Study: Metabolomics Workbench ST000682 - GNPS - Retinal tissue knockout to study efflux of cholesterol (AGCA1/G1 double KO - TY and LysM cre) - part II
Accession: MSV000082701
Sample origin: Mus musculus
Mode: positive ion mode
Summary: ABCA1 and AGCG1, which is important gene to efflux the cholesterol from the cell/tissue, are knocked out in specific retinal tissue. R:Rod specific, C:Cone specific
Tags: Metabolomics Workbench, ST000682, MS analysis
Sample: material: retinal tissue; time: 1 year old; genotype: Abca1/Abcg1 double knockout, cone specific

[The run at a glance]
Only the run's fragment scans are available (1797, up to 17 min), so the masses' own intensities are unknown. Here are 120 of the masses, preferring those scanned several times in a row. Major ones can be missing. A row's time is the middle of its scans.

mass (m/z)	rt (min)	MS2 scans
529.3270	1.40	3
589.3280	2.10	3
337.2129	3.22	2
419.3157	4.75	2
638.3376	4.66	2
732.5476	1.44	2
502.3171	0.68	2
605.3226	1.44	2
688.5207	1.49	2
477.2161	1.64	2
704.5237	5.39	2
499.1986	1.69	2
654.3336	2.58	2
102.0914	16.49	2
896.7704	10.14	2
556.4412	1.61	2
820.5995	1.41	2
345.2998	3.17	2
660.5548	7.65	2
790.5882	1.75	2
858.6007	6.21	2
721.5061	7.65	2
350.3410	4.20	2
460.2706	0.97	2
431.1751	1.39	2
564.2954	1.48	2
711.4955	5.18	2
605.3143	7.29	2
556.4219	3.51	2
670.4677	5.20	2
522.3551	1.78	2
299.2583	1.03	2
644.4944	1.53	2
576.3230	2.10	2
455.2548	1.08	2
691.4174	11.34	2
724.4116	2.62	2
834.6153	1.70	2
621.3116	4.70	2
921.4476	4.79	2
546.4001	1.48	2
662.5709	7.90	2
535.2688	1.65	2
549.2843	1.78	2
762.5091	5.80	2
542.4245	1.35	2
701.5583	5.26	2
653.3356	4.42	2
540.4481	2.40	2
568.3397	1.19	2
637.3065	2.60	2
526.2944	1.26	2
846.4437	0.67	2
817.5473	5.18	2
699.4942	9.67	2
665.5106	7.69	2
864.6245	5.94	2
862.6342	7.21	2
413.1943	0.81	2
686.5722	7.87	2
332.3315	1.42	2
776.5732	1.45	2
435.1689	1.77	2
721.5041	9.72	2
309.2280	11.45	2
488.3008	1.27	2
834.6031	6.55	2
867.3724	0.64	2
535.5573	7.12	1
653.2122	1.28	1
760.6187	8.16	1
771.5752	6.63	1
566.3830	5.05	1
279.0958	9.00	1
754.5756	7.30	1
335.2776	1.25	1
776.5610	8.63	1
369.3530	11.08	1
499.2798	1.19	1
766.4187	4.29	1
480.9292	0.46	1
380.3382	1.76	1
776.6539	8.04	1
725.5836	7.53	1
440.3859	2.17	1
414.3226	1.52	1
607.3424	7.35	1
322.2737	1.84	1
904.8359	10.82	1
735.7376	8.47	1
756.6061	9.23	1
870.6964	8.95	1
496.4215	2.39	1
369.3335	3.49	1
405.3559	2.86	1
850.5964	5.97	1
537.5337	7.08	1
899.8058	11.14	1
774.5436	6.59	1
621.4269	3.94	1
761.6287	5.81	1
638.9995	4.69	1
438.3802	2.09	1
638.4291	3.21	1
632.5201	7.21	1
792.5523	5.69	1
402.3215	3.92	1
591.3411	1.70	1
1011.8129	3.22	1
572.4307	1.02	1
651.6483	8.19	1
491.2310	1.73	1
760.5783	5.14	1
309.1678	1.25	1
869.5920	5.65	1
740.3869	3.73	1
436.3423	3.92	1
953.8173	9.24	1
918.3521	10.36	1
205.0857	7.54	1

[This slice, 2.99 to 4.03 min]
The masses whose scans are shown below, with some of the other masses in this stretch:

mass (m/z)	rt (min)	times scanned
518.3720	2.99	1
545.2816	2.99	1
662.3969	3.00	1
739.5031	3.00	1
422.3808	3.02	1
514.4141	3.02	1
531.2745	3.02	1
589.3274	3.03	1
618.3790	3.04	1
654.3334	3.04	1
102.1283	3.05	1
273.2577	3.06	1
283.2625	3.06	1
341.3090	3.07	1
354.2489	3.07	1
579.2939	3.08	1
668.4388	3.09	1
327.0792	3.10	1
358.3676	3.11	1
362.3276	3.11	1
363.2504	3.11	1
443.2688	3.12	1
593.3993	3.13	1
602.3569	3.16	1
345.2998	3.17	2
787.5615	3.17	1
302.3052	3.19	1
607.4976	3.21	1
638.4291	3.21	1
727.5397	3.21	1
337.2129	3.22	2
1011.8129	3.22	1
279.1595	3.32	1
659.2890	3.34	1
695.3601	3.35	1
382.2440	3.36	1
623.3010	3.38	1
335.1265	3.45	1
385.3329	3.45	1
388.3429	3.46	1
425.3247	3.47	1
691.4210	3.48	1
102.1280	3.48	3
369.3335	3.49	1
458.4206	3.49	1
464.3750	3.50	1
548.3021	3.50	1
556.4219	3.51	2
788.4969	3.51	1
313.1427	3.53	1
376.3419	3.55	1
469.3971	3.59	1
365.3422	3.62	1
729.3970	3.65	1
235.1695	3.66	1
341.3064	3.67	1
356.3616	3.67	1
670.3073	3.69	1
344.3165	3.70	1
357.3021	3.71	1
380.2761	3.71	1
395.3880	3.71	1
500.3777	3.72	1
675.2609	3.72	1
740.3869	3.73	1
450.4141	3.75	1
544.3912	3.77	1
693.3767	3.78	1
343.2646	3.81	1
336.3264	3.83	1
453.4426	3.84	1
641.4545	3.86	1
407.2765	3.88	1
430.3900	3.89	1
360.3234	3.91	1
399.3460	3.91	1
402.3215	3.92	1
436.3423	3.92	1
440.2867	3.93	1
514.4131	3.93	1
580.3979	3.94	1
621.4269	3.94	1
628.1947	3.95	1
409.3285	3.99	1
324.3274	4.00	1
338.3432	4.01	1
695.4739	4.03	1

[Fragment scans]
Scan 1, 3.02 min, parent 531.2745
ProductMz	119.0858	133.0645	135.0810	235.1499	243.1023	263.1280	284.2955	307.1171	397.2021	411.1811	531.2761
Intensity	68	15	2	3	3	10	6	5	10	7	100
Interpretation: Best ion formula, uncertain: C33H39O6+. Another ion of the same compound would help confirm this. Estimated probability 0.78.
Annotated peaks: 119.0858 C9H11+; 133.0645 C9H9O+; 263.1280 C15H19O4+; 307.1171 C16H19O6+; 397.2021 C24H29O5+; 411.1811 C24H27O6+; 531.2761 C33H39O6+ (precursor)

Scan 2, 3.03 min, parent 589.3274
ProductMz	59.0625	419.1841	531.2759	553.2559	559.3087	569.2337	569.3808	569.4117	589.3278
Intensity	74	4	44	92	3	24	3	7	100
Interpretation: Best ion formula, uncertain: C35H45N2O6+. Another ion of the same compound would help confirm this. Some main peaks are unassigned, so the spectrum may be mixed.

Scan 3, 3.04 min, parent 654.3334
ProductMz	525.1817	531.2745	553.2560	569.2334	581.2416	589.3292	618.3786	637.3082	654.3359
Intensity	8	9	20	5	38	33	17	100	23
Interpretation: Best ion formula, uncertain: C33H54NO8P2+. The call may need more than this one scan. Estimated probability 0.52.
Possible structures for C33H50O8P2 [M+NH4]+ (probability): CC(C)(C)c1ccc(OP2(=O)OCC3(CO2)COP(=O)(Oc2ccc(C(C)(C)C)cc2C(C)(C)C)OC3)c(C(C)(C)C)c1, p=0.25; other, p=0.75
Annotated peaks: 525.1817 C25H35O8P2+; 581.2416 C29H43O8P2+; 637.3082 C33H51O8P2+; 654.3359 C33H54NO8P2+ (precursor)

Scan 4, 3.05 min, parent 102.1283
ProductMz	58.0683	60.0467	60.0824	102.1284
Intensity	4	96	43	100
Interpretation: Best ion formula, uncertain: C6H16N+. Some main peaks are unassigned, so the spectrum may be mixed.

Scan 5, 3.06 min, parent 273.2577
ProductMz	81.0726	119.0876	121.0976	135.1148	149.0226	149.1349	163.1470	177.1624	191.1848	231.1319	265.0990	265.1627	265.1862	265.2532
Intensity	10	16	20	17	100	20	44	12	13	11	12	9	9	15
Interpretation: The ion is C20H33+. Some main peaks are unassigned, so the spectrum may be mixed.

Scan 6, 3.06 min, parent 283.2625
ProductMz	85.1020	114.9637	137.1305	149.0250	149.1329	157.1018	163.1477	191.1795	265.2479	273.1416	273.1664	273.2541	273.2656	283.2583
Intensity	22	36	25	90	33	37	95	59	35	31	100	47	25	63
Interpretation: Best ion formula, uncertain: C18H35O2+. Some main peaks are unassigned, so the spectrum may be mixed.

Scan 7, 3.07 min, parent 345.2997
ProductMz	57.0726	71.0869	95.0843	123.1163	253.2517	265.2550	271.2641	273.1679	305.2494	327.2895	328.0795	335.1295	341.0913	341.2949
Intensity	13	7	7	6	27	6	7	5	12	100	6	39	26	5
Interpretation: Probably MG 17:0, C20H40O4, as [M+H]+. Estimated probability 0.75.
Annotated peaks: 123.1163 C9H15+; 253.2517 C17H33O+; 271.2641 C17H35O2+; 327.2895 C20H39O3+

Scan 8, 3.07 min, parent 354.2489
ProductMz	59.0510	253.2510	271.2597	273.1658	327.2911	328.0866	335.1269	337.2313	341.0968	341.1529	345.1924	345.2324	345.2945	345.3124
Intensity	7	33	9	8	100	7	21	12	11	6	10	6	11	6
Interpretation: Best ion formula, uncertain: C16H36NO7+. The call may need more than this one scan. Some main peaks are unassigned, so the spectrum may be mixed.

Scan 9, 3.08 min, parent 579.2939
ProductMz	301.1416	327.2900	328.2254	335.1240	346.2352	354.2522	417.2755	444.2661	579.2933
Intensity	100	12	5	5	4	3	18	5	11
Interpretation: Best ion formula, uncertain: C32H44NaO8+. Estimated probability 0.59.
Annotated peaks: 301.1416 C16H22NaO4+; 327.2900 C20H39O3+; 335.1240 C19H20NaO4+; 417.2755 C27H38NaO2+; 579.2933 C32H44NaO8+ (precursor)

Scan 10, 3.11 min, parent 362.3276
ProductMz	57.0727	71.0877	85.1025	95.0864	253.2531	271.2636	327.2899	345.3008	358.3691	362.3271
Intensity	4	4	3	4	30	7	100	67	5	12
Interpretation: Appears at about the same time as scan 7, and the two masses fit one molecule, C20H40O4, as [M+H]+ there and [M+NH4]+ here. Probably MG 17:0, C20H40O4, as [M+NH4]+. Estimated probability 0.83.
Annotated peaks: 253.2531 C17H33O+; 271.2636 C17H35O2+; 327.2899 C20H39O3+; 345.3008 C20H41O4+; 362.3271 C20H44NO4+ (precursor)

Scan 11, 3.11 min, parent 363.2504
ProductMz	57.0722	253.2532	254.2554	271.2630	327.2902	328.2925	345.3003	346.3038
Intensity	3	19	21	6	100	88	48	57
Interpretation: Best ion formula, uncertain: C22H35O4+. Some main peaks are unassigned, so the spectrum may be mixed.

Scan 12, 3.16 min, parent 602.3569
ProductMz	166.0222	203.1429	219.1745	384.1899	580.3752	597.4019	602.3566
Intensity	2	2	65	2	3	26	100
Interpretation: [M+Na]+ of C34H49N3O5, probably Cn1c(=O)n(Cc2cc(C(C)(C)C)c(O)c(C(C)(C)C)c2)c(=O)n(Cc2cc(C(C)(C)C)c(O)c(C(C)(C)C)c2)c1=O. Estimated probability 0.77. Likely class: Benzene and substituted derivatives.
Possible structures for C34H49N3O5 [M+Na]+ (probability): Cn1c(=O)n(Cc2cc(C(C)(C)C)c(O)c(C(C)(C)C)c2)c(=O)n(Cc2cc(C(C)(C)C)c(O)c(C(C)(C)C)c2)c1=O, p=0.77; other, p=0.23
Annotated peaks: 219.1745 C15H23O+; 602.3566 C34H49N3NaO5+ (precursor)

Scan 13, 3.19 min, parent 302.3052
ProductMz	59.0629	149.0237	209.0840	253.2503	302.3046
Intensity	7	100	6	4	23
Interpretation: Best ion formula, uncertain: C18H40NO2+. This scan alone may not settle the call.

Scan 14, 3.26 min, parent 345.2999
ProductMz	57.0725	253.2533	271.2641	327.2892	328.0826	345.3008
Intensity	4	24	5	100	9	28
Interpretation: A weak lead: MG 17:0, C20H40O4, [M+H]+. Estimated probability 0.62.
Annotated peaks: 253.2533 C17H33O+; 271.2641 C17H35O2+; 327.2892 C20H39O3+; 345.3008 C20H41O4+ (precursor)

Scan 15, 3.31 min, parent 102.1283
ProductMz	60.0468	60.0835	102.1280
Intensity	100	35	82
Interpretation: Best ion formula, uncertain: C6H16N+. Some main peaks are unassigned, so the spectrum may be mixed.

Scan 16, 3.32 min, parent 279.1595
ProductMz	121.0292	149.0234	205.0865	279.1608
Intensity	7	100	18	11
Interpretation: Tentatively Dibutyl phthalate, CCCCOC(=O)c1ccccc1C(=O)OCCCC or a related isomer (C16H22O4, [M+H]+). Estimated probability 0.52. Likely class: Benzene and substituted derivatives.
Possible structures for C16H22O4 [M+H]+ (probability): Dibutyl phthalate, CCCCOC(=O)c1ccccc1C(=O)OCCCC, p=0.41; Octyl hydrogen phthalate, CCCCCCCCOC(=O)c1ccccc1C(=O)O, p=0.10; Butyl isobutyl phthalate, CCCCOC(=O)c1ccccc1C(=O)OCC(C)C, p=0.10; Diisobutyl phthalate, CC(C)COC(=O)c1ccccc1C(=O)OCC(C)C, p=0.08; other, p=0.31
Annotated peaks: 121.0292 C7H5O2+; 149.0234 C8H5O3+; 205.0865 C12H13O3+; 279.1608 C16H23O4+ (precursor)

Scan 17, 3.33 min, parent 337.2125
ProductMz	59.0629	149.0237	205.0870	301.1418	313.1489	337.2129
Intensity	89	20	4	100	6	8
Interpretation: Reads as metal adduct ion. Estimated probability 0.54.

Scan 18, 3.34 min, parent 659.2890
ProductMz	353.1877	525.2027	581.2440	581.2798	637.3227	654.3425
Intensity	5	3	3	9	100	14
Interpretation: Best ion formula, uncertain: C33H50NaO8P2+. Some main peaks are unassigned, so the spectrum may be mixed.

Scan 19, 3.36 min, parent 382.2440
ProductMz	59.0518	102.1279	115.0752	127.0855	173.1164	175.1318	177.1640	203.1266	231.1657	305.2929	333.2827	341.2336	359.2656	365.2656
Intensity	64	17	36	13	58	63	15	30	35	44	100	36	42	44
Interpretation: Fragments with one fitting formula: 102.1279 C6H16N+.

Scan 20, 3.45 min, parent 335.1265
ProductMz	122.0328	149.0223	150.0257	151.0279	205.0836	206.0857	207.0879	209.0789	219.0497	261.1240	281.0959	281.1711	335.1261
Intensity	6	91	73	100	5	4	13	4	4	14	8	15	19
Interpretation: The ion is C19H20NaO4+. Another ion of the same compound would help confirm this. Some main peaks are unassigned, so the spectrum may be mixed.

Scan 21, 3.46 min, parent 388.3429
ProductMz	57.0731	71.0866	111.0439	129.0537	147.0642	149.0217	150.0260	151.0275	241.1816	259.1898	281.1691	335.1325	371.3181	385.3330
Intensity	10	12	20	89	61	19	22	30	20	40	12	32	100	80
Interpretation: Best ion formula, uncertain: C22H46NO4+. Another ion of the same compound would help confirm this.

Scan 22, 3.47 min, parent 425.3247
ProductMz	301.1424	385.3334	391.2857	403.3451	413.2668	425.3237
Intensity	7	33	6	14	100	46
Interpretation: Best ion formula, uncertain: C23H46NaO5+. Another ion of the same compound would help confirm this. Some main peaks are unassigned, so the spectrum may be mixed.

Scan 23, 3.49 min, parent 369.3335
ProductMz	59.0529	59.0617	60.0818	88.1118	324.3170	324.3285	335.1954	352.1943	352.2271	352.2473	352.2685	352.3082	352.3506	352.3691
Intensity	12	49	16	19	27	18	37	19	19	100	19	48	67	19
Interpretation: Neutral losses: NH3 to 352.3082. Fragments with one fitting formula: 88.1118 C5H14N+.

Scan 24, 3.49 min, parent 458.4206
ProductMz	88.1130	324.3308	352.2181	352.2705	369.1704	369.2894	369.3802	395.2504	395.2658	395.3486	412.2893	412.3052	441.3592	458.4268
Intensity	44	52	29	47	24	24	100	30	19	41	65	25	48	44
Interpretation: Fragments with one fitting formula: 88.1130 C5H14N+.

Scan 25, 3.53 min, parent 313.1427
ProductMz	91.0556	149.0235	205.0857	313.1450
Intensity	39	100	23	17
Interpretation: Tentatively Benzyl butyl phthalate, CCCCOC(=O)c1ccccc1C(=O)OCc1ccccc1 or a related isomer (C19H20O4, [M+H]+). This scan alone may not settle the call. Estimated probability 0.62.
Possible structures for C19H20O4 [M+H]+ (probability): Benzyl butyl phthalate, CCCCOC(=O)c1ccccc1C(=O)OCc1ccccc1, p=0.46; other, p=0.54
Annotated peaks: 149.0235 C8H5O3+; 205.0857 C12H13O3+; 313.1450 C19H21O4+ (precursor)

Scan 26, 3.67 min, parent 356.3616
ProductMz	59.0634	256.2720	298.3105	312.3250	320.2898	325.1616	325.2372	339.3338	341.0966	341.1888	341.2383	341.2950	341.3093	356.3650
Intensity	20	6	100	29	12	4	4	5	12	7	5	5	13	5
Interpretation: Ranked ion formulas (unconfirmed): C21H46N3O+, score 0.19.

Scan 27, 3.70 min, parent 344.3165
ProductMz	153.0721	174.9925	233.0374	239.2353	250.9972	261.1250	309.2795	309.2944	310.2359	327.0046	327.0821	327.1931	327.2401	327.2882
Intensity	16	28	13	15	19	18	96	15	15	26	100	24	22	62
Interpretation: Best ion formula, uncertain: C20H42NO3+. Some main peaks are unassigned, so the spectrum may be mixed.

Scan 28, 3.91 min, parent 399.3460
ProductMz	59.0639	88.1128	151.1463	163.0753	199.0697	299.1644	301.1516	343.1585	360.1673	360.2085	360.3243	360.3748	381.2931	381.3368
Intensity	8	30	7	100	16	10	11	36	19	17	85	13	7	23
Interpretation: Best ion formula, uncertain: C24H47O4+.

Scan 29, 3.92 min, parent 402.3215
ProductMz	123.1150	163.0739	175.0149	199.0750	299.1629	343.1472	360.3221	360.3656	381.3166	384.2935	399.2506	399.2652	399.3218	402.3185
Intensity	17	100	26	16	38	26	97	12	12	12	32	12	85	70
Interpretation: Unknown.

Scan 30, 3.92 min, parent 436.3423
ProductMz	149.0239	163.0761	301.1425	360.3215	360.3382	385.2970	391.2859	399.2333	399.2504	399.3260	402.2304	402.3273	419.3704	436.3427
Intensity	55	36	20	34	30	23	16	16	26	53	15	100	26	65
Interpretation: Best ion formula, uncertain: C26H46NO4+. This scan alone may not settle the call.

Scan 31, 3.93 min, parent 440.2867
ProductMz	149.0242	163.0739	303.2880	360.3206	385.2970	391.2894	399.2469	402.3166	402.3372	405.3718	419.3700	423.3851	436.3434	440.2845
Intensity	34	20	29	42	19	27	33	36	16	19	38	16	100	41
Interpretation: Neutral losses: HPO3 to 360.3206.

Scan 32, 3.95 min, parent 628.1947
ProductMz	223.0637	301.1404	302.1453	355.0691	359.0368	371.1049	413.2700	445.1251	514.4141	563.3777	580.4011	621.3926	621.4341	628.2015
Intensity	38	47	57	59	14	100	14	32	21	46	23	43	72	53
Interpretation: Reads as siloxane background ion. This scan alone may not settle the call. Estimated probability 0.93.

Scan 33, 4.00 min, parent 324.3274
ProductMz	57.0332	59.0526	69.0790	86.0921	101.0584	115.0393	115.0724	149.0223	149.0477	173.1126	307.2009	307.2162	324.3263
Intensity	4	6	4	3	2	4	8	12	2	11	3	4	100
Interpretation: Fragments with one fitting formula: 115.0393 C5H7O3+, 57.0332 C3H5O+.

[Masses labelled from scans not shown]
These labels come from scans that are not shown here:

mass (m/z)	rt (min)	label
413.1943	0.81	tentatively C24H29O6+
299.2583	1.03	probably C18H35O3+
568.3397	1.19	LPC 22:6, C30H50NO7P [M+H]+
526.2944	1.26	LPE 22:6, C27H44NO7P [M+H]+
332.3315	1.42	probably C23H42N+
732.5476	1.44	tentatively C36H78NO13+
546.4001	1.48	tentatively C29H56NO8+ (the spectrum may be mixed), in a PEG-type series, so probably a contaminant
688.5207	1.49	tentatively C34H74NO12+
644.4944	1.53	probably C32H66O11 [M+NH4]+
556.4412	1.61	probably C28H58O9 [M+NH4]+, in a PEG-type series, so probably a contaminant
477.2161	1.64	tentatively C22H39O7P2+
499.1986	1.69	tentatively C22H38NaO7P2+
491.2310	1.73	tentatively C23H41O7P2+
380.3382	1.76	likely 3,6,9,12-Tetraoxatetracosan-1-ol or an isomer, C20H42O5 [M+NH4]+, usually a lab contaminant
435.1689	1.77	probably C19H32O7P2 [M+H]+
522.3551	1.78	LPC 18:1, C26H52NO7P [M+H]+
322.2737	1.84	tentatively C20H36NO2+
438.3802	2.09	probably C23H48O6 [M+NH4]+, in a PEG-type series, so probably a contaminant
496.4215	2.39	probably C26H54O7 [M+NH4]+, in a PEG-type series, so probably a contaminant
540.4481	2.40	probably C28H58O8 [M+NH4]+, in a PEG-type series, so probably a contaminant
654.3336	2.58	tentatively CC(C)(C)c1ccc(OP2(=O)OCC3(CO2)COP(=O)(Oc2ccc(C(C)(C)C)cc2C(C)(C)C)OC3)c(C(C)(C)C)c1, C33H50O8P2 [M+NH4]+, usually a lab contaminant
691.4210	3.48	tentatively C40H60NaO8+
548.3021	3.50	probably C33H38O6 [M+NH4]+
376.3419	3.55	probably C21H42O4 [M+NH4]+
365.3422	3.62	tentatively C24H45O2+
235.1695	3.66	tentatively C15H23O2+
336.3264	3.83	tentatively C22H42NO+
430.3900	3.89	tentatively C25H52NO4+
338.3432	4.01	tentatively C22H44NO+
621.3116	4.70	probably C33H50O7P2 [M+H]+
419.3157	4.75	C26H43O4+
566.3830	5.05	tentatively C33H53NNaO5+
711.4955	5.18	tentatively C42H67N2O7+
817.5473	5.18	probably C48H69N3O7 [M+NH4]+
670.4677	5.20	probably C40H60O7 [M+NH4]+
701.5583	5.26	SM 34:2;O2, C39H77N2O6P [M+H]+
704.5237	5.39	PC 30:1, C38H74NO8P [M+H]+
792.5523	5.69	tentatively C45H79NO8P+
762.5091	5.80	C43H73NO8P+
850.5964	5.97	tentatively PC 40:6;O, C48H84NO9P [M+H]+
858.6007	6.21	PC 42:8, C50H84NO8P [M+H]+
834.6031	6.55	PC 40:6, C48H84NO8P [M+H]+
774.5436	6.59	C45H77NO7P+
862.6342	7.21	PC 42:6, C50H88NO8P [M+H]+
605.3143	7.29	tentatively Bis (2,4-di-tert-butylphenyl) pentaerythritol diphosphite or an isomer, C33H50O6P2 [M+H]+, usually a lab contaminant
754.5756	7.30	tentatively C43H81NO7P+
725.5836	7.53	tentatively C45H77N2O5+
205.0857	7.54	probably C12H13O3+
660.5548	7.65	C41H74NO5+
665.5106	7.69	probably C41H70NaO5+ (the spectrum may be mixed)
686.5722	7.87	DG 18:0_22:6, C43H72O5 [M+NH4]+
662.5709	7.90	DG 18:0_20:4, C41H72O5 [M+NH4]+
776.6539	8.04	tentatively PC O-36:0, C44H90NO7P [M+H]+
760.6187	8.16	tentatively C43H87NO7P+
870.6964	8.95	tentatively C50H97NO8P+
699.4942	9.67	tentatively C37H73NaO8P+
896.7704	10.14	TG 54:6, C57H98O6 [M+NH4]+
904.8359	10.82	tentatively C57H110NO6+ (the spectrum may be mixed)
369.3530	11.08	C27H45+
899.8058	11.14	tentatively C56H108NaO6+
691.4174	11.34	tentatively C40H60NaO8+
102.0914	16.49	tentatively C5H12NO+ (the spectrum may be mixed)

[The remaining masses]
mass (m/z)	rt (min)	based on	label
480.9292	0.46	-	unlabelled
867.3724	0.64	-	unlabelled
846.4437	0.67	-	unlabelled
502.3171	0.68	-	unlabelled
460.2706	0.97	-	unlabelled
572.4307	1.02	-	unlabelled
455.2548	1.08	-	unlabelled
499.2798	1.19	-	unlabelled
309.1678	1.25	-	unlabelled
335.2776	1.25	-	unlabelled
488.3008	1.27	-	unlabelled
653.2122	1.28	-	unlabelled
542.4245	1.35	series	probably a PEG-type polymer or detergent, in a series 44.026 Da apart in neutral mass
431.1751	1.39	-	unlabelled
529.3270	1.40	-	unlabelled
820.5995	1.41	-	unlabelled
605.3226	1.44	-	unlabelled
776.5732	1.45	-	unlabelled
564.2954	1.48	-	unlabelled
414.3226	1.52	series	probably a PEG-type polymer or detergent, in a series 44.026 Da apart in neutral mass
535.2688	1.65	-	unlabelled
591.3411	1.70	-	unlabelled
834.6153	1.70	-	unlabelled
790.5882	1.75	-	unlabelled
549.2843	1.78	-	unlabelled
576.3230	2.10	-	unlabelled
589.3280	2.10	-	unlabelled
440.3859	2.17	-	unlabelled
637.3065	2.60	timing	probably [M+H]+ of the molecule that gives 654.3336 (C33H50O8P2), usually a lab contaminant
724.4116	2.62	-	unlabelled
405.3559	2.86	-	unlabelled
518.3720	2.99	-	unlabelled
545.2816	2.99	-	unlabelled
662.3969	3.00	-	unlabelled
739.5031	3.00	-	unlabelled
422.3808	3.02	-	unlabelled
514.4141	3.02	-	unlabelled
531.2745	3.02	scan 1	tentatively C33H39O6+
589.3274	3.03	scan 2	tentatively C35H45N2O6+ (the spectrum may be mixed)
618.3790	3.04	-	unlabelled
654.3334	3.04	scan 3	tentatively C33H54NO8P2+
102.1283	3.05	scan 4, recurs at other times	tentatively C6H16N+ (the spectrum may be mixed) (perhaps background, or a peak's tail)
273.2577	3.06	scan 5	probably C20H33+ (the spectrum may be mixed)
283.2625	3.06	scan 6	tentatively C18H35O2+ (the spectrum may be mixed)
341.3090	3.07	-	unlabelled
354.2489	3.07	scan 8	tentatively C16H36NO7+ (the spectrum may be mixed)
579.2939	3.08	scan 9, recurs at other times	tentatively C32H44NaO8+ (perhaps background, or a peak's tail)
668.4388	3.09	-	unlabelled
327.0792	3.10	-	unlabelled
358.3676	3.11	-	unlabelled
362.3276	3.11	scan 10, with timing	probably [M+NH4]+ of the molecule that gives 345.2998 (likely MG 17:0)
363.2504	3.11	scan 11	tentatively C22H35O4+ (the spectrum may be mixed)
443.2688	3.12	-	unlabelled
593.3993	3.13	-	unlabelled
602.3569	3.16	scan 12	likely Cn1c(=O)n(Cc2cc(C(C)(C)C)c(O)c(C(C)(C)C)c2)c(=O)n(Cc2cc(C(C)(C)C)c(O)c(C(C)(C)C)c2)c1=O, C34H49N3O5 [M+Na]+, usually a lab contaminant
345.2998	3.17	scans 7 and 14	likely MG 17:0, C20H40O4 [M+H]+
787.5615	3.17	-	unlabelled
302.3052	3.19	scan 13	tentatively C18H40NO2+
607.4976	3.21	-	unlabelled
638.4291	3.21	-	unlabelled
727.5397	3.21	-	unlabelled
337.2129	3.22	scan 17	probably a metal adduct ion
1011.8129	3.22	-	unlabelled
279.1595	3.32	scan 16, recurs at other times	tentatively Dibutyl phthalate or an isomer, C16H22O4 [M+H]+, usually a lab contaminant (perhaps background, or a peak's tail)
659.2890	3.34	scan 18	tentatively C33H50NaO8P2+ (the spectrum may be mixed)
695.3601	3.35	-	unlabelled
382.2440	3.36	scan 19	unlabelled
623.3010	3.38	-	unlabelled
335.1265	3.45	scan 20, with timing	probably [M+Na]+ of the molecule that gives 313.1427 (tentatively Benzyl butyl phthalate or an isomer), usually a lab contaminant
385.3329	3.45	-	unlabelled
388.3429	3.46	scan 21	tentatively C22H46NO4+
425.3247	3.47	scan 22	tentatively C23H46NaO5+ (the spectrum may be mixed)
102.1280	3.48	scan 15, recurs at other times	tentatively C6H16N+ (the spectrum may be mixed) (perhaps background, or a peak's tail)
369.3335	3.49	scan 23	unlabelled
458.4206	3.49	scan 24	unlabelled
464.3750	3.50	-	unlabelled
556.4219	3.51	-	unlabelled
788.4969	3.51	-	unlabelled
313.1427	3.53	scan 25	tentatively Benzyl butyl phthalate or an isomer, C19H20O4 [M+H]+, usually a lab contaminant
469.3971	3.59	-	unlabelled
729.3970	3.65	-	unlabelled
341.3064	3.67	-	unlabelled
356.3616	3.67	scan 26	unlabelled
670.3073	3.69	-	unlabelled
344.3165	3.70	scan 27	tentatively C20H42NO3+ (the spectrum may be mixed)
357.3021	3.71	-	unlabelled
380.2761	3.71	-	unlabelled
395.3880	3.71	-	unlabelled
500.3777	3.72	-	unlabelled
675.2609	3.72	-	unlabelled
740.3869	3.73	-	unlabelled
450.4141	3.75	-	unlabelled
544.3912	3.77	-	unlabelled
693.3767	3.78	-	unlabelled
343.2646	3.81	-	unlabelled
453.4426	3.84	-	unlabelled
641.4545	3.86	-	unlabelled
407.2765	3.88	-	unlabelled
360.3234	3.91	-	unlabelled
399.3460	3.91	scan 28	tentatively C24H47O4+
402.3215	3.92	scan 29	unlabelled
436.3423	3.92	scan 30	tentatively C26H46NO4+
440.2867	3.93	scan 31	unlabelled
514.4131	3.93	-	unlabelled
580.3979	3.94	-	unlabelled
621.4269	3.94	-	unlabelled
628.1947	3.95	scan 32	probably a siloxane background ion
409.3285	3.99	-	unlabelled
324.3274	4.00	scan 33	unlabelled
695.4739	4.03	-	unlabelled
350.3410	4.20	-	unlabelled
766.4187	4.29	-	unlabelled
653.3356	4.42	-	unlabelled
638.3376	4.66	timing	probably [M+NH4]+ of the molecule that gives 621.3116 (C33H50O7P2)
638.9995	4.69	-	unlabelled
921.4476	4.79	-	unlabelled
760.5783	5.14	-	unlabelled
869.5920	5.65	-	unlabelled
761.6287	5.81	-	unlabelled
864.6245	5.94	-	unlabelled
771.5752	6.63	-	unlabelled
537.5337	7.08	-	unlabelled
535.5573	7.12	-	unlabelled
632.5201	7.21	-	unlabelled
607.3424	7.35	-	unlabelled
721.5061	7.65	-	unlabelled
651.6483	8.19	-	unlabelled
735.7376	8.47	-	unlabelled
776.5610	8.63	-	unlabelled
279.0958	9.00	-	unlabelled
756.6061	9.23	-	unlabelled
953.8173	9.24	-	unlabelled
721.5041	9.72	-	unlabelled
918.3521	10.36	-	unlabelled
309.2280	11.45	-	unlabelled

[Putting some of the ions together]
- At 2.58 min, 2 masses probably come from one molecule, tentatively CC(C)(C)c1ccc(OP2(=O)OCC3(CO2)COP(=O)(Oc2ccc(C(C)(C)C)cc2C(C)(C)C)OC3)c(C(C)(C)C)c1 (C33H50O8P2), usually a lab contaminant: 654.3336 [M+NH4]+ and 637.3065 [M+H]+.
- At 3.17 min, 2 masses probably come from one molecule, likely MG 17:0 (C20H40O4): 345.2998 [M+H]+ and 362.3276 [M+NH4]+.
- At 3.53 min, 2 masses probably come from one molecule, tentatively Benzyl butyl phthalate or an isomer (C19H20O4), usually a lab contaminant: 313.1427 [M+H]+ and 335.1265 [M+Na]+.
- At 4.70 min, 2 masses probably come from one molecule, C33H50O7P2: 621.3116 [M+H]+ and 638.3376 [M+NH4]+.